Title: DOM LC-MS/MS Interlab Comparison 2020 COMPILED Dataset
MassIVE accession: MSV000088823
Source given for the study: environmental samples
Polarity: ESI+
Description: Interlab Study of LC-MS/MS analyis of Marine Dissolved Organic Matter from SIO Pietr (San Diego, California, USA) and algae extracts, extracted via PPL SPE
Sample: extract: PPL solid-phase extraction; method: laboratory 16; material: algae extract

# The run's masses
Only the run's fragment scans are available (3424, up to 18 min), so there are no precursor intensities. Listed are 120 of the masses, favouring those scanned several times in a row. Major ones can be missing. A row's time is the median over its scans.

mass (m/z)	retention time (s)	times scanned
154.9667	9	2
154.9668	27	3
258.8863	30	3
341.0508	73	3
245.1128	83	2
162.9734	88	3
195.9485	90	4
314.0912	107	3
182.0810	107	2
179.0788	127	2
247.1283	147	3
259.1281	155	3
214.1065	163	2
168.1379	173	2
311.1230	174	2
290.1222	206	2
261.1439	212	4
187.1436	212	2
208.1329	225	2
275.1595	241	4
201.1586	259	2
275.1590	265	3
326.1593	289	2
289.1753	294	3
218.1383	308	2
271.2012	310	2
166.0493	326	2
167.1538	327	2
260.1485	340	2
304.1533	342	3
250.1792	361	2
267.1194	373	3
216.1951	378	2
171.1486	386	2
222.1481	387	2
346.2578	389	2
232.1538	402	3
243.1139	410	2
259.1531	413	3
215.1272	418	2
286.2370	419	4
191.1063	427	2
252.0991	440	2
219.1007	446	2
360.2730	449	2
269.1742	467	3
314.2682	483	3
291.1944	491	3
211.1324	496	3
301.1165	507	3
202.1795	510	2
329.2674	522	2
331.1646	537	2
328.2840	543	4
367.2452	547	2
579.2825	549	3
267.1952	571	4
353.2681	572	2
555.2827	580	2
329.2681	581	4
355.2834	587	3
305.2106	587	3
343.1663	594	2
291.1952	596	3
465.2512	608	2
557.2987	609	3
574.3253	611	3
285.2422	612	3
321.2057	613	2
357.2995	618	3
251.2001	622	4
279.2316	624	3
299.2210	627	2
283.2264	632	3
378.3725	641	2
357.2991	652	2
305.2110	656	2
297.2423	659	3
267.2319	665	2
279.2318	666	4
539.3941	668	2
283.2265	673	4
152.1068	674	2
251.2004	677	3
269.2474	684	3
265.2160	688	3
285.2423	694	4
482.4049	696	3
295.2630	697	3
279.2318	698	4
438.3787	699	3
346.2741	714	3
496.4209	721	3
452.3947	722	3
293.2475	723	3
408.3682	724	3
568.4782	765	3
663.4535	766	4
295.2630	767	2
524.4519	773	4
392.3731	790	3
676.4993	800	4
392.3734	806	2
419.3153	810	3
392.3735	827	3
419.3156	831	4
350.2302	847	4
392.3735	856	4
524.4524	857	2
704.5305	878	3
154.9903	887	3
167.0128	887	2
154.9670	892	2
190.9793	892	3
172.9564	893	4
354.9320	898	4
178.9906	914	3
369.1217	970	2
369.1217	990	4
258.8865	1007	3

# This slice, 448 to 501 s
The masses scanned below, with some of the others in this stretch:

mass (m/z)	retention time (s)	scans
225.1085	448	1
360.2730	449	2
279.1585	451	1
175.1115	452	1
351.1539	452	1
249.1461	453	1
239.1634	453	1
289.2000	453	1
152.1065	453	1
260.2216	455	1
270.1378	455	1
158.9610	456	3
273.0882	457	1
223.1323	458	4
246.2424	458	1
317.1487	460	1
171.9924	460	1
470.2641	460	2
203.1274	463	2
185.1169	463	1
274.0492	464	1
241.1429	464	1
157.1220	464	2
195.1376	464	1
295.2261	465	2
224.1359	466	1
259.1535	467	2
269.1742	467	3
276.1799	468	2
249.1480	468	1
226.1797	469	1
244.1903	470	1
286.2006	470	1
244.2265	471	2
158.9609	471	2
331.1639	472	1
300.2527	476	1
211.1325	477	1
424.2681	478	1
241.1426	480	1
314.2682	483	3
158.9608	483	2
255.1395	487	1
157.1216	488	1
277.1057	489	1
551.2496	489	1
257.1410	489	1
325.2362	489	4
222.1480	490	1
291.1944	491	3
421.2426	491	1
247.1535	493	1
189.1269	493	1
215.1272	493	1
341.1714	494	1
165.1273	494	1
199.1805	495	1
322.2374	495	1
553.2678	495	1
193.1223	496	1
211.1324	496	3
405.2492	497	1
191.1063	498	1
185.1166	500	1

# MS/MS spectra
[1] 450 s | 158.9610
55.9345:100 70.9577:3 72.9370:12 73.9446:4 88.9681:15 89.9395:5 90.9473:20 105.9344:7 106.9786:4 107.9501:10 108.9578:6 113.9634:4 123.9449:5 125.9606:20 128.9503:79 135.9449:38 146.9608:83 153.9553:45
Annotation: Reads as inorganic or metal-containing ion.

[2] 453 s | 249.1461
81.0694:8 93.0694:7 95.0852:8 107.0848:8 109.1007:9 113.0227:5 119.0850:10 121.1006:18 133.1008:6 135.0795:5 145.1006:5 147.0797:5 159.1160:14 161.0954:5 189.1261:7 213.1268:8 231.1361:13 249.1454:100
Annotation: Composition C13H22NaO3+; not identified further. Another ion of the same compound would help confirm this.
Peaks: 81.0694 = C6H9+ | 93.0694 = C7H9+ | 95.0852 = C7H11+ | 107.0848 = C8H11+ | 109.1007 = C8H13+ | 113.0227 = C5H5O3+ | 119.0850 = C9H11+ | 121.1006 = C9H13+ | 133.1008 = C10H13+ | 135.0795 = C9H11O+ | 145.1006 = C11H13+ | 147.0797 = C10H11O+ | 159.1160 = C12H15+ | 161.0954 = C11H13O+ | 189.1261 = C13H17O+ | 231.1361 = C13H20NaO2+ (loss of H2O) | 249.1454 = C13H22NaO3+ (precursor)

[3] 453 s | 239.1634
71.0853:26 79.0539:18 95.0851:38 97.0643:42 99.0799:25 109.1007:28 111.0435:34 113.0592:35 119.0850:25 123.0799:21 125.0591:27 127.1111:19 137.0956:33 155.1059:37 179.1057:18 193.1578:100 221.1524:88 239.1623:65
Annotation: Composition C14H23O3+; not identified further.
Peaks: 71.0853 = C5H11+ | 79.0539 = C6H7+ | 95.0851 = C7H11+ | 97.0643 = C6H9O+ | 99.0799 = C6H11O+ | 109.1007 = C8H13+ | 111.0435 = C6H7O2+ | 113.0592 = C6H9O2+ | 119.0850 = C9H11+ | 123.0799 = C8H11O+ | 125.0591 = C7H9O2+ | 127.1111 = C8H15O+ | 137.0956 = C9H13O+ | 155.1059 = C9H15O2+ (loss of C5H8O) | 179.1057 = C11H15O2+ (loss of C3H8O) | 193.1578 = C13H21O+ (loss of CH2O2) | 221.1524 = C14H21O2+ (loss of H2O) | 239.1623 = C14H23O3+ (precursor)

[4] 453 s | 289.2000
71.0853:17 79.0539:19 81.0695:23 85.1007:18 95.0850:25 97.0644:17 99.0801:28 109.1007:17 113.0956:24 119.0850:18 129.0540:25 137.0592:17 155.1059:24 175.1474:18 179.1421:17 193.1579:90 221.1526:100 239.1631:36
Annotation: Ion C15H29O5+, likely [M+H]+ of C15H28O5; structure open.
Peaks: 71.0853 = C5H11+ | 79.0539 = C6H7+ | 81.0695 = C6H9+ | 85.1007 = C6H13+ | 95.0850 = C7H11+ | 97.0644 = C6H9O+ | 99.0801 = C6H11O+ | 109.1007 = C8H13+ | 113.0956 = C7H13O+ | 119.0850 = C9H11+ | 129.0540 = C6H9O3+ | 137.0592 = C8H9O2+ | 155.1059 = C9H15O2+ | 175.1474 = C13H19+ | 179.1421 = C12H19O+ | 193.1579 = C13H21O+ | 221.1526 = C14H21O2+ | 239.1631 = C14H23O3+

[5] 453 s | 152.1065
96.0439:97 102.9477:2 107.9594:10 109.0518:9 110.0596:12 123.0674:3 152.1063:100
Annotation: Composition C9H14NO+; not identified further.
Peaks: 96.0439 = C5H6NO+ (loss of C4H8) | 110.0596 = C6H8NO+ (loss of C3H6) | 152.1063 = C9H14NO+ (precursor)

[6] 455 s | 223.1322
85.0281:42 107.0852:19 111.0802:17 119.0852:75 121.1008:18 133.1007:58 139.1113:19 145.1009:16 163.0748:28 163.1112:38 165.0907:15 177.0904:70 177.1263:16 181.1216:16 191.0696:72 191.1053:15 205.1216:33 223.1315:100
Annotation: Ion C13H19O3+, likely [M+H]+ of C13H18O3; structure open.
Structure candidates for C13H18O3 [M+H]+, most likely first: CC(=O)C=CC12OC1(C)C(=O)CCC2(C)C (0.21) | CC(=O)C=CC12OC(C)=CC(CC1(C)C)O2 (0.04) | none of these (0.75)
Peaks: 85.0281 = C4H5O2+ | 107.0852 = C8H11+ | 111.0802 = C7H11O+ | 119.0852 = C9H11+ | 121.1008 = C9H13+ | 133.1007 = C10H13+ (loss of C3H6O3) | 139.1113 = C9H15O+ (loss of C4H4O2) | 145.1009 = C11H13+ (loss of C2H6O3) | 163.0748 = C10H11O2+ (loss of C3H8O) | 163.1112 = C11H15O+ (loss of C2H4O2) | 165.0907 = C10H13O2+ (loss of C3H6O) | 177.0904 = C11H13O2+ (loss of C2H6O) | 177.1263 = C12H17O+ (loss of CH2O2) | 181.1216 = C11H17O2+ (loss of C2H2O) | 191.1053 = C12H15O2+ (loss of CH4O) | 205.1216 = C13H17O2+ (loss of H2O) | 223.1315 = C13H19O3+ (precursor)

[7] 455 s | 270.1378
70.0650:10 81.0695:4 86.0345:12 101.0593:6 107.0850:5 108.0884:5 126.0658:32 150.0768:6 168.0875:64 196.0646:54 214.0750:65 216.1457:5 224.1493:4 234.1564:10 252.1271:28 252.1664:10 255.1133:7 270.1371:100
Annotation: Ion C11H20N5OS+, likely [M+H]+ of C11H19N5OS; structure open. Likely class: Triazines.
Structure candidates for C11H19N5OS [M+H]+, most likely first: CS(=O)c1nc(NC2CC2)nc(NC(C)(C)C)n1 (0.49) | none of these (0.51)
Peaks: 70.0650 = C4H8N+ | 81.0695 = C6H9+ | 107.0850 = C8H11+ | 126.0658 = C5H8N3O+ | 150.0768 = C6H8N5+ | 168.0875 = C6H10N5O+ | 196.0646 = C7H10N5S+ (loss of C4H10O) | 214.0750 = C7H12N5OS+ (loss of C4H8) | 224.1493 = C10H18N5O+ (loss of CH2S) | 252.1271 = C11H18N5S+ (loss of H2O) | 255.1133 = C10H17N5OS+• | 270.1371 = C11H20N5OS+ (precursor)

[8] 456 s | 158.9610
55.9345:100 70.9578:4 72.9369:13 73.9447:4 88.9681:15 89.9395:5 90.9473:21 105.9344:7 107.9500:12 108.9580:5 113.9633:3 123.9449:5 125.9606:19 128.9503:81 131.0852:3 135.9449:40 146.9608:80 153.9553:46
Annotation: Reads as inorganic or metal-containing ion.

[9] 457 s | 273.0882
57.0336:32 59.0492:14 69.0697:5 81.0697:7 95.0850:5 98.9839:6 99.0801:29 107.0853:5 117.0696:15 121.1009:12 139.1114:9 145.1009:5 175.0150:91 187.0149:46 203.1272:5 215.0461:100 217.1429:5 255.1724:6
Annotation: Tentative composition C12H18O5P+. A better scan would help confirm this.
Peaks: 57.0336 = C3H5O+ | 59.0492 = C3H7O+ | 69.0697 = C5H9+ | 81.0697 = C6H9+ | 95.0850 = C7H11+ | 98.9839 = H4O4P+ | 99.0801 = C6H11O+ | 107.0853 = C8H11+ | 117.0696 = C9H9+ | 121.1009 = C9H13+ | 139.1114 = C9H15O+ | 145.1009 = C11H13+ | 175.0150 = C6H8O4P+ (loss of C6H10O) | 187.0149 = C7H8O4P+ (loss of C5H10O) | 215.0461 = C9H12O4P+ (loss of C3H6O)

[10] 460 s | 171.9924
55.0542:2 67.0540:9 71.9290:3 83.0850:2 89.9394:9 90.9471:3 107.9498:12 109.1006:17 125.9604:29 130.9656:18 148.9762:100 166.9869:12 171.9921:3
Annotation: Reads as inorganic or metal-containing ion.

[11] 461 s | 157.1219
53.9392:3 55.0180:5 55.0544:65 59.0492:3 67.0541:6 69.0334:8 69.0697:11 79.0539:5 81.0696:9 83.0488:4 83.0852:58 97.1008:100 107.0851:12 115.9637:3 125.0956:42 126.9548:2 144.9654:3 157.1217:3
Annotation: Composition C9H17O2+; not identified further.
Peaks: 55.0180 = C3H3O+ | 55.0544 = C4H7+ | 67.0541 = C5H7+ (loss of C4H10O2) | 69.0334 = C4H5O+ (loss of C5H12O) | 69.0697 = C5H9+ (loss of C4H8O2) | 79.0539 = C6H7+ | 81.0696 = C6H9+ (loss of C3H8O2) | 83.0852 = C6H11+ (loss of C3H6O2) | 97.1008 = C7H13+ (loss of C2H4O2) | 107.0851 = C8H11+ | 125.0956 = C8H13O+ (loss of CH4O) | 157.1217 = C9H17O2+ (precursor)

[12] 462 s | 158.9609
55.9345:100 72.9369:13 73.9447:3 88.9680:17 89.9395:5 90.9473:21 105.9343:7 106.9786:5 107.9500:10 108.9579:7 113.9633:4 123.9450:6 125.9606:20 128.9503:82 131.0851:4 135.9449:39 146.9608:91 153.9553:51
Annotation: Reads as inorganic or metal-containing ion.

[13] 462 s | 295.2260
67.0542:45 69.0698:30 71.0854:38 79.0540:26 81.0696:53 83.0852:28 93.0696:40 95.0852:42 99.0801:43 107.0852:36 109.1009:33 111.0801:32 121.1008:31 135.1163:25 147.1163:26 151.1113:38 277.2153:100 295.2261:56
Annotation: Composition C18H31O3+; not identified further.
Peaks: 67.0542 = C5H7+ | 69.0698 = C5H9+ | 71.0854 = C5H11+ | 79.0540 = C6H7+ | 81.0696 = C6H9+ | 83.0852 = C6H11+ | 93.0696 = C7H9+ | 95.0852 = C7H11+ | 99.0801 = C6H11O+ | 107.0852 = C8H11+ | 109.1009 = C8H13+ | 111.0801 = C7H11O+ | 121.1008 = C9H13+ | 135.1163 = C10H15+ | 147.1163 = C11H15+ | 151.1113 = C10H15O+ | 277.2153 = C18H29O2+ (loss of H2O) | 295.2261 = C18H31O3+ (precursor)

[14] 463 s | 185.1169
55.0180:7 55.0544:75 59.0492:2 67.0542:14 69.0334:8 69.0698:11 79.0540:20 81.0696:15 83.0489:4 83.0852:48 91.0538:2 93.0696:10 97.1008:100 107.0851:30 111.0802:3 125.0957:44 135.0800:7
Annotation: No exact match. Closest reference: Azelaic acid, O=C(O)CCCCCCCC(=O)O ([M+H-H2O]+ 171.1016), shifted by +14.0157 (+CH2). (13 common, 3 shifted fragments) Ion formula C10H17O3+. Suggests one more CH2 (methylated form or homolog).
Peaks: 55.0180 = C3H3O+ | 55.0544 = C4H7+ | 59.0492 = C3H7O+ | 67.0542 = C5H7+ | 69.0334 = C4H5O+ | 69.0698 = C5H9+ | 79.0540 = C6H7+ | 81.0696 = C6H9+ | 83.0489 = C5H7O+ | 83.0852 = C6H11+ | 91.0538 = C7H7+ | 93.0696 = C7H9+ (loss of C3H8O3) | 97.1008 = C7H13+ (loss of C3H4O3) | 107.0851 = C8H11+ (loss of C2H6O3) | 111.0802 = C7H11O+ (loss of C3H6O2) | 125.0957 = C8H13O+ (loss of C2H4O2) | 135.0800 = C9H11O+

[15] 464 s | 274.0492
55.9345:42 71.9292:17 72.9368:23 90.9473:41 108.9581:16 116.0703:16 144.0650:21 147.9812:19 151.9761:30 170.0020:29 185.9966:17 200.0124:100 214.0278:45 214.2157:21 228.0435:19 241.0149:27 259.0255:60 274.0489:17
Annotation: Reads as iron adduct ion (FeC10H18O5+).

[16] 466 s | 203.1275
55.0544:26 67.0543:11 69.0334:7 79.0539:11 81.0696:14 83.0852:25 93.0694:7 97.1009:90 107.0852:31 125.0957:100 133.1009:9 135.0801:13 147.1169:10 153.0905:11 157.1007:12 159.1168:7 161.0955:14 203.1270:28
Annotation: Tentatively COC(=O)CCCCCCCC(=O)O (C10H18O4, [M+H]+).
Structure candidates for C10H18O4 [M+H]+, most likely first: COC(=O)CCCCCCCC(=O)O (0.64) | Sebacic acid, O=C(O)CCCCCCCCC(=O)O (0.09) | none of these (0.27)
Peaks: 55.0544 = C4H7+ | 67.0543 = C5H7+ | 69.0334 = C4H5O+ | 79.0539 = C6H7+ | 81.0696 = C6H9+ | 83.0852 = C6H11+ | 93.0694 = C7H9+ | 97.1009 = C7H13+ | 107.0852 = C8H11+ | 125.0957 = C8H13O+ (loss of C2H6O3) | 135.0801 = C9H11O+ | 153.0905 = C9H13O2+ | 203.1270 = C10H19O4+ (precursor)

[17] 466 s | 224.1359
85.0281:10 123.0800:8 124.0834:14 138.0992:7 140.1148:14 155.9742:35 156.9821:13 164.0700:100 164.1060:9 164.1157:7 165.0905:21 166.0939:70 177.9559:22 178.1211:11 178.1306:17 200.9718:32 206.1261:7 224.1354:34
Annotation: Composition C13H19O3+; not identified further. The selected precursor is its M+1 isotope peak.

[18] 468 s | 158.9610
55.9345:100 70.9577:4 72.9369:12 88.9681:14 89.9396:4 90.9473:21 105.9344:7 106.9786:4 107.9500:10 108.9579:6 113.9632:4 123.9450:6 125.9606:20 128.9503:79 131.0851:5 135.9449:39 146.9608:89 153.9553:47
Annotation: Reads as inorganic or metal-containing ion.

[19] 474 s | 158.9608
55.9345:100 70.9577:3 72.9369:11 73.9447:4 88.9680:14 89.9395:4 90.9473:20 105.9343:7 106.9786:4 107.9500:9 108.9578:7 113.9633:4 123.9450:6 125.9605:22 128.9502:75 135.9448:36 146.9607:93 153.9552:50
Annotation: Reads as inorganic or metal-containing ion.

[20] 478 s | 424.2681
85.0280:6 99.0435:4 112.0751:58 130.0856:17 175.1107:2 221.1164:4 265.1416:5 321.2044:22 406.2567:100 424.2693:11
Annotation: Ion C23H38NO6+, likely [M+H]+ of C23H37NO6; structure open.
Peaks: 85.0280 = C4H5O2+ | 112.0751 = C6H10NO+ | 130.0856 = C6H12NO2+ | 265.1416 = C15H21O4+ | 321.2044 = C19H29O4+ | 406.2567 = C23H36NO5+ (loss of H2O) | 424.2693 = C23H38NO6+ (precursor)

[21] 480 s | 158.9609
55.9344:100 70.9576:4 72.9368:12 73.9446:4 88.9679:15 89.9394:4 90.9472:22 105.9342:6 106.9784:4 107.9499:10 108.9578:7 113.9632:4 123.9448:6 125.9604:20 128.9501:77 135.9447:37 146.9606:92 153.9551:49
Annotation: Reads as inorganic or metal-containing ion.

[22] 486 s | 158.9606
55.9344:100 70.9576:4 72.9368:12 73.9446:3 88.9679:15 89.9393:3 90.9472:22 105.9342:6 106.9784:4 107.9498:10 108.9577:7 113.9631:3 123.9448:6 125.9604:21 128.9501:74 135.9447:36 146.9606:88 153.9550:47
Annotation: Reads as inorganic or metal-containing ion.

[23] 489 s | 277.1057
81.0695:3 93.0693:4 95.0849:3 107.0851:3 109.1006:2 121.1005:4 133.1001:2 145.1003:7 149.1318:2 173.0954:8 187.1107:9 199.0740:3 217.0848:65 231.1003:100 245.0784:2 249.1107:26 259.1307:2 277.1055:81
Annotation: Composition C15H17O5+; not identified further.
Peaks: 145.1003 = C11H13+ | 173.0954 = C12H13O+ | 187.1107 = C13H15O+ (loss of C2H2O4) | 217.0848 = C13H13O3+ (loss of C2H4O2) | 231.1003 = C14H15O3+ (loss of CH2O2) | 249.1107 = C14H17O4+ (loss of CO) | 277.1055 = C15H17O5+ (precursor)

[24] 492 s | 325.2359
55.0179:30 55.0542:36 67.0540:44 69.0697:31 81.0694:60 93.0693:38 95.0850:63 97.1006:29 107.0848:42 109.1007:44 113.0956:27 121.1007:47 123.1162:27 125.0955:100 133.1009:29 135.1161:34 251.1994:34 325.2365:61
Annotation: Low-mass fragments fit 135.1161 C10H15+, 133.1009 C10H13+, 123.1162 C9H15+, 121.1007 C9H13+, 109.1007 C8H13+, 107.0848 C8H11+, 97.1006 C7H13+, 95.0850 C7H11+, 93.0693 C7H9+, 81.0694 C6H9+, 69.0697 C5H9+, 67.0540 C5H7+, 55.0542 C4H7+, 55.0179 C3H3O+. No confident formula. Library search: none.

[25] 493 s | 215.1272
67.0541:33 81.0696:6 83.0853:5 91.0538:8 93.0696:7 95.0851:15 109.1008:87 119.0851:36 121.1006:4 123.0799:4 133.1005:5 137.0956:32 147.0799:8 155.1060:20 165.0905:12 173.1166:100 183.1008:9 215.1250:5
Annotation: Ion C11H19O4+, likely [M+H]+ of C11H18O4; structure open.
Peaks: 67.0541 = C5H7+ | 81.0696 = C6H9+ | 83.0853 = C6H11+ | 91.0538 = C7H7+ | 93.0696 = C7H9+ | 95.0851 = C7H11+ | 109.1008 = C8H13+ | 119.0851 = C9H11+ | 121.1006 = C9H13+ (loss of C2H6O4) | 133.1005 = C10H13+ | 137.0956 = C9H13O+ (loss of C2H6O3) | 147.0799 = C10H11O+ | 155.1060 = C9H15O2+ (loss of C2H4O2) | 165.0905 = C10H13O2+ | 173.1166 = C9H17O3+ (loss of C2H2O) | 183.1008 = C10H15O3+ (loss of CH4O) | 215.1250 = C11H19O4+ (precursor)

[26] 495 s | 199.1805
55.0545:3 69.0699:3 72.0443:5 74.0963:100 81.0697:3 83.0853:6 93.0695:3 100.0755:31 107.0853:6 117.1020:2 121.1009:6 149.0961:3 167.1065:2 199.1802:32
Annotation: Ion C11H23N2O+, likely [M+H]+ of C11H22N2O; structure open. Likely class: Organic carbonic acids and derivatives.
Structure candidates for C11H22N2O [M+H]+, most likely first: 3-cyclohexyl-1,1-diethylurea, CCN(CC)C(=O)NC1CCCCC1 (0.20) | none of these (0.80)
Peaks: 72.0443 = C3H6NO+ | 74.0963 = C4H12N+ | 83.0853 = C6H11+ | 100.0755 = C5H10NO+ (loss of C6H13N) | 107.0853 = C8H11+ | 121.1009 = C9H13+ | 199.1802 = C11H23N2O+ (precursor)

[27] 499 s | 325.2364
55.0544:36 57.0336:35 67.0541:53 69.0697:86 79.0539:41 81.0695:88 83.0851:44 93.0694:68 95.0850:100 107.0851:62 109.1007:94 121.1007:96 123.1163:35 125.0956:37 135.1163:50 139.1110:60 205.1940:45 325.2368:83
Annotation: Low-mass fragments fit 135.1163 C10H15+, 123.1163 C9H15+, 121.1007 C9H13+, 109.1007 C8H13+, 107.0851 C8H11+, 95.0850 C7H11+, 93.0694 C7H9+, 83.0851 C6H11+, 81.0695 C6H9+, 79.0539 C6H7+, 69.0697 C5H9+, 67.0541 C5H7+, 57.0336 C3H5O+, 55.0544 C4H7+. No confident formula. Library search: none.

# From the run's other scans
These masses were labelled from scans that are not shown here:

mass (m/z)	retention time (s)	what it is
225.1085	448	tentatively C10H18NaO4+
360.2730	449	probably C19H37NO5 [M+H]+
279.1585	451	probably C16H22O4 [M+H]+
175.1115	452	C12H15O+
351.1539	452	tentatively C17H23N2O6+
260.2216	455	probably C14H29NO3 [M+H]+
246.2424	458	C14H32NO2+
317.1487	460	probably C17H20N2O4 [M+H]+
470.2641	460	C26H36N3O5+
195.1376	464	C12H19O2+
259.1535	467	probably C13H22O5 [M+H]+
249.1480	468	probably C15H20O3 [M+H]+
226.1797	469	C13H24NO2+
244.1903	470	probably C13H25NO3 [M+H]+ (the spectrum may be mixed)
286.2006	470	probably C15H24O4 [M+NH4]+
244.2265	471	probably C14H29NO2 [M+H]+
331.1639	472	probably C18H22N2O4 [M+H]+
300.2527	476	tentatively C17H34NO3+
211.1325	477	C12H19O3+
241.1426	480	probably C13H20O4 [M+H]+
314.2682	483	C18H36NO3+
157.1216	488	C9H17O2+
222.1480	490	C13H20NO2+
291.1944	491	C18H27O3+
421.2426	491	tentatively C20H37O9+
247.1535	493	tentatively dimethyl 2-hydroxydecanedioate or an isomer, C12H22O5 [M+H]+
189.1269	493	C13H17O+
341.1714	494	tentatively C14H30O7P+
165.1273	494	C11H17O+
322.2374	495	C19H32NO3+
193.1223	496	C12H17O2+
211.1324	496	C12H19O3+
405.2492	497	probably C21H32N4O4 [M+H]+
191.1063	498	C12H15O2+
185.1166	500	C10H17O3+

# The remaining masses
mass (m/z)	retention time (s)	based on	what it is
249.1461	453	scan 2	probably C13H22NaO3+
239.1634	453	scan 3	C14H23O3+
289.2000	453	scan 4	probably C15H28O5 [M+H]+
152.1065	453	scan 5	C9H14NO+
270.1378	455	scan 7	probably C11H19N5OS [M+H]+
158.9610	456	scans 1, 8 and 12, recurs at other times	probably an inorganic or metal-containing ion (perhaps background, or a peak's tail)
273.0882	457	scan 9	tentatively C12H18O5P+
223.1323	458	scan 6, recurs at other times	probably C13H18O3 [M+H]+ (perhaps background, or a peak's tail)
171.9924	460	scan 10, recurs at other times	probably an inorganic or metal-containing ion (perhaps background, or a peak's tail)
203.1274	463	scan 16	tentatively COC(=O)CCCCCCCC(=O)O, C10H18O4 [M+H]+
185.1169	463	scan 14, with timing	probably [M+H-H2O]+ of the molecule that gives 203.1274 (tentatively COC(=O)CCCCCCCC(=O)O)
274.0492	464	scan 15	probably an iron adduct ion
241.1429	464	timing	probably [M+H-H2O]+ of the molecule that gives 259.1535 (C13H22O5)
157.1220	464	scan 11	C9H17O2+
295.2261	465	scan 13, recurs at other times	C18H31O3+ (perhaps background, or a peak's tail)
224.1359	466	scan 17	perhaps an isotope peak of C13H19O3+
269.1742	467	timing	probably [M+H]+ of the molecule that gives 286.2006 (C15H24O4)
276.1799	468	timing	probably [M+NH4]+ of the molecule that gives 259.1535 (C13H22O5)
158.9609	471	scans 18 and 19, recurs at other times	probably an inorganic or metal-containing ion (perhaps background, or a peak's tail)
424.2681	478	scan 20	probably C23H37NO6 [M+H]+
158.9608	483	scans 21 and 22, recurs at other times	probably an inorganic or metal-containing ion (perhaps background, or a peak's tail)
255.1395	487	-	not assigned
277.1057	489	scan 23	C15H17O5+
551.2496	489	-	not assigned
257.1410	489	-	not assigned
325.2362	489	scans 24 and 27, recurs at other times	not assigned (perhaps background, or a peak's tail)
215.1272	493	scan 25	probably C11H18O4 [M+H]+
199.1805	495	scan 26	probably C11H22N2O [M+H]+
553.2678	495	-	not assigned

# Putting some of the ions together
- At 463 s, 2 masses probably come from one molecule, tentatively COC(=O)CCCCCCCC(=O)O (C10H18O4): 203.1274 [M+H]+ and 185.1169 [M+H-H2O]+.
- At 467 s, 3 masses probably come from one molecule, C13H22O5: 259.1535 [M+H]+, 276.1799 [M+NH4]+ and 241.1429 [M+H-H2O]+.
- At 470 s, 2 masses probably come from one molecule, C15H24O4: 286.2006 [M+NH4]+ and 269.1742 [M+H]+.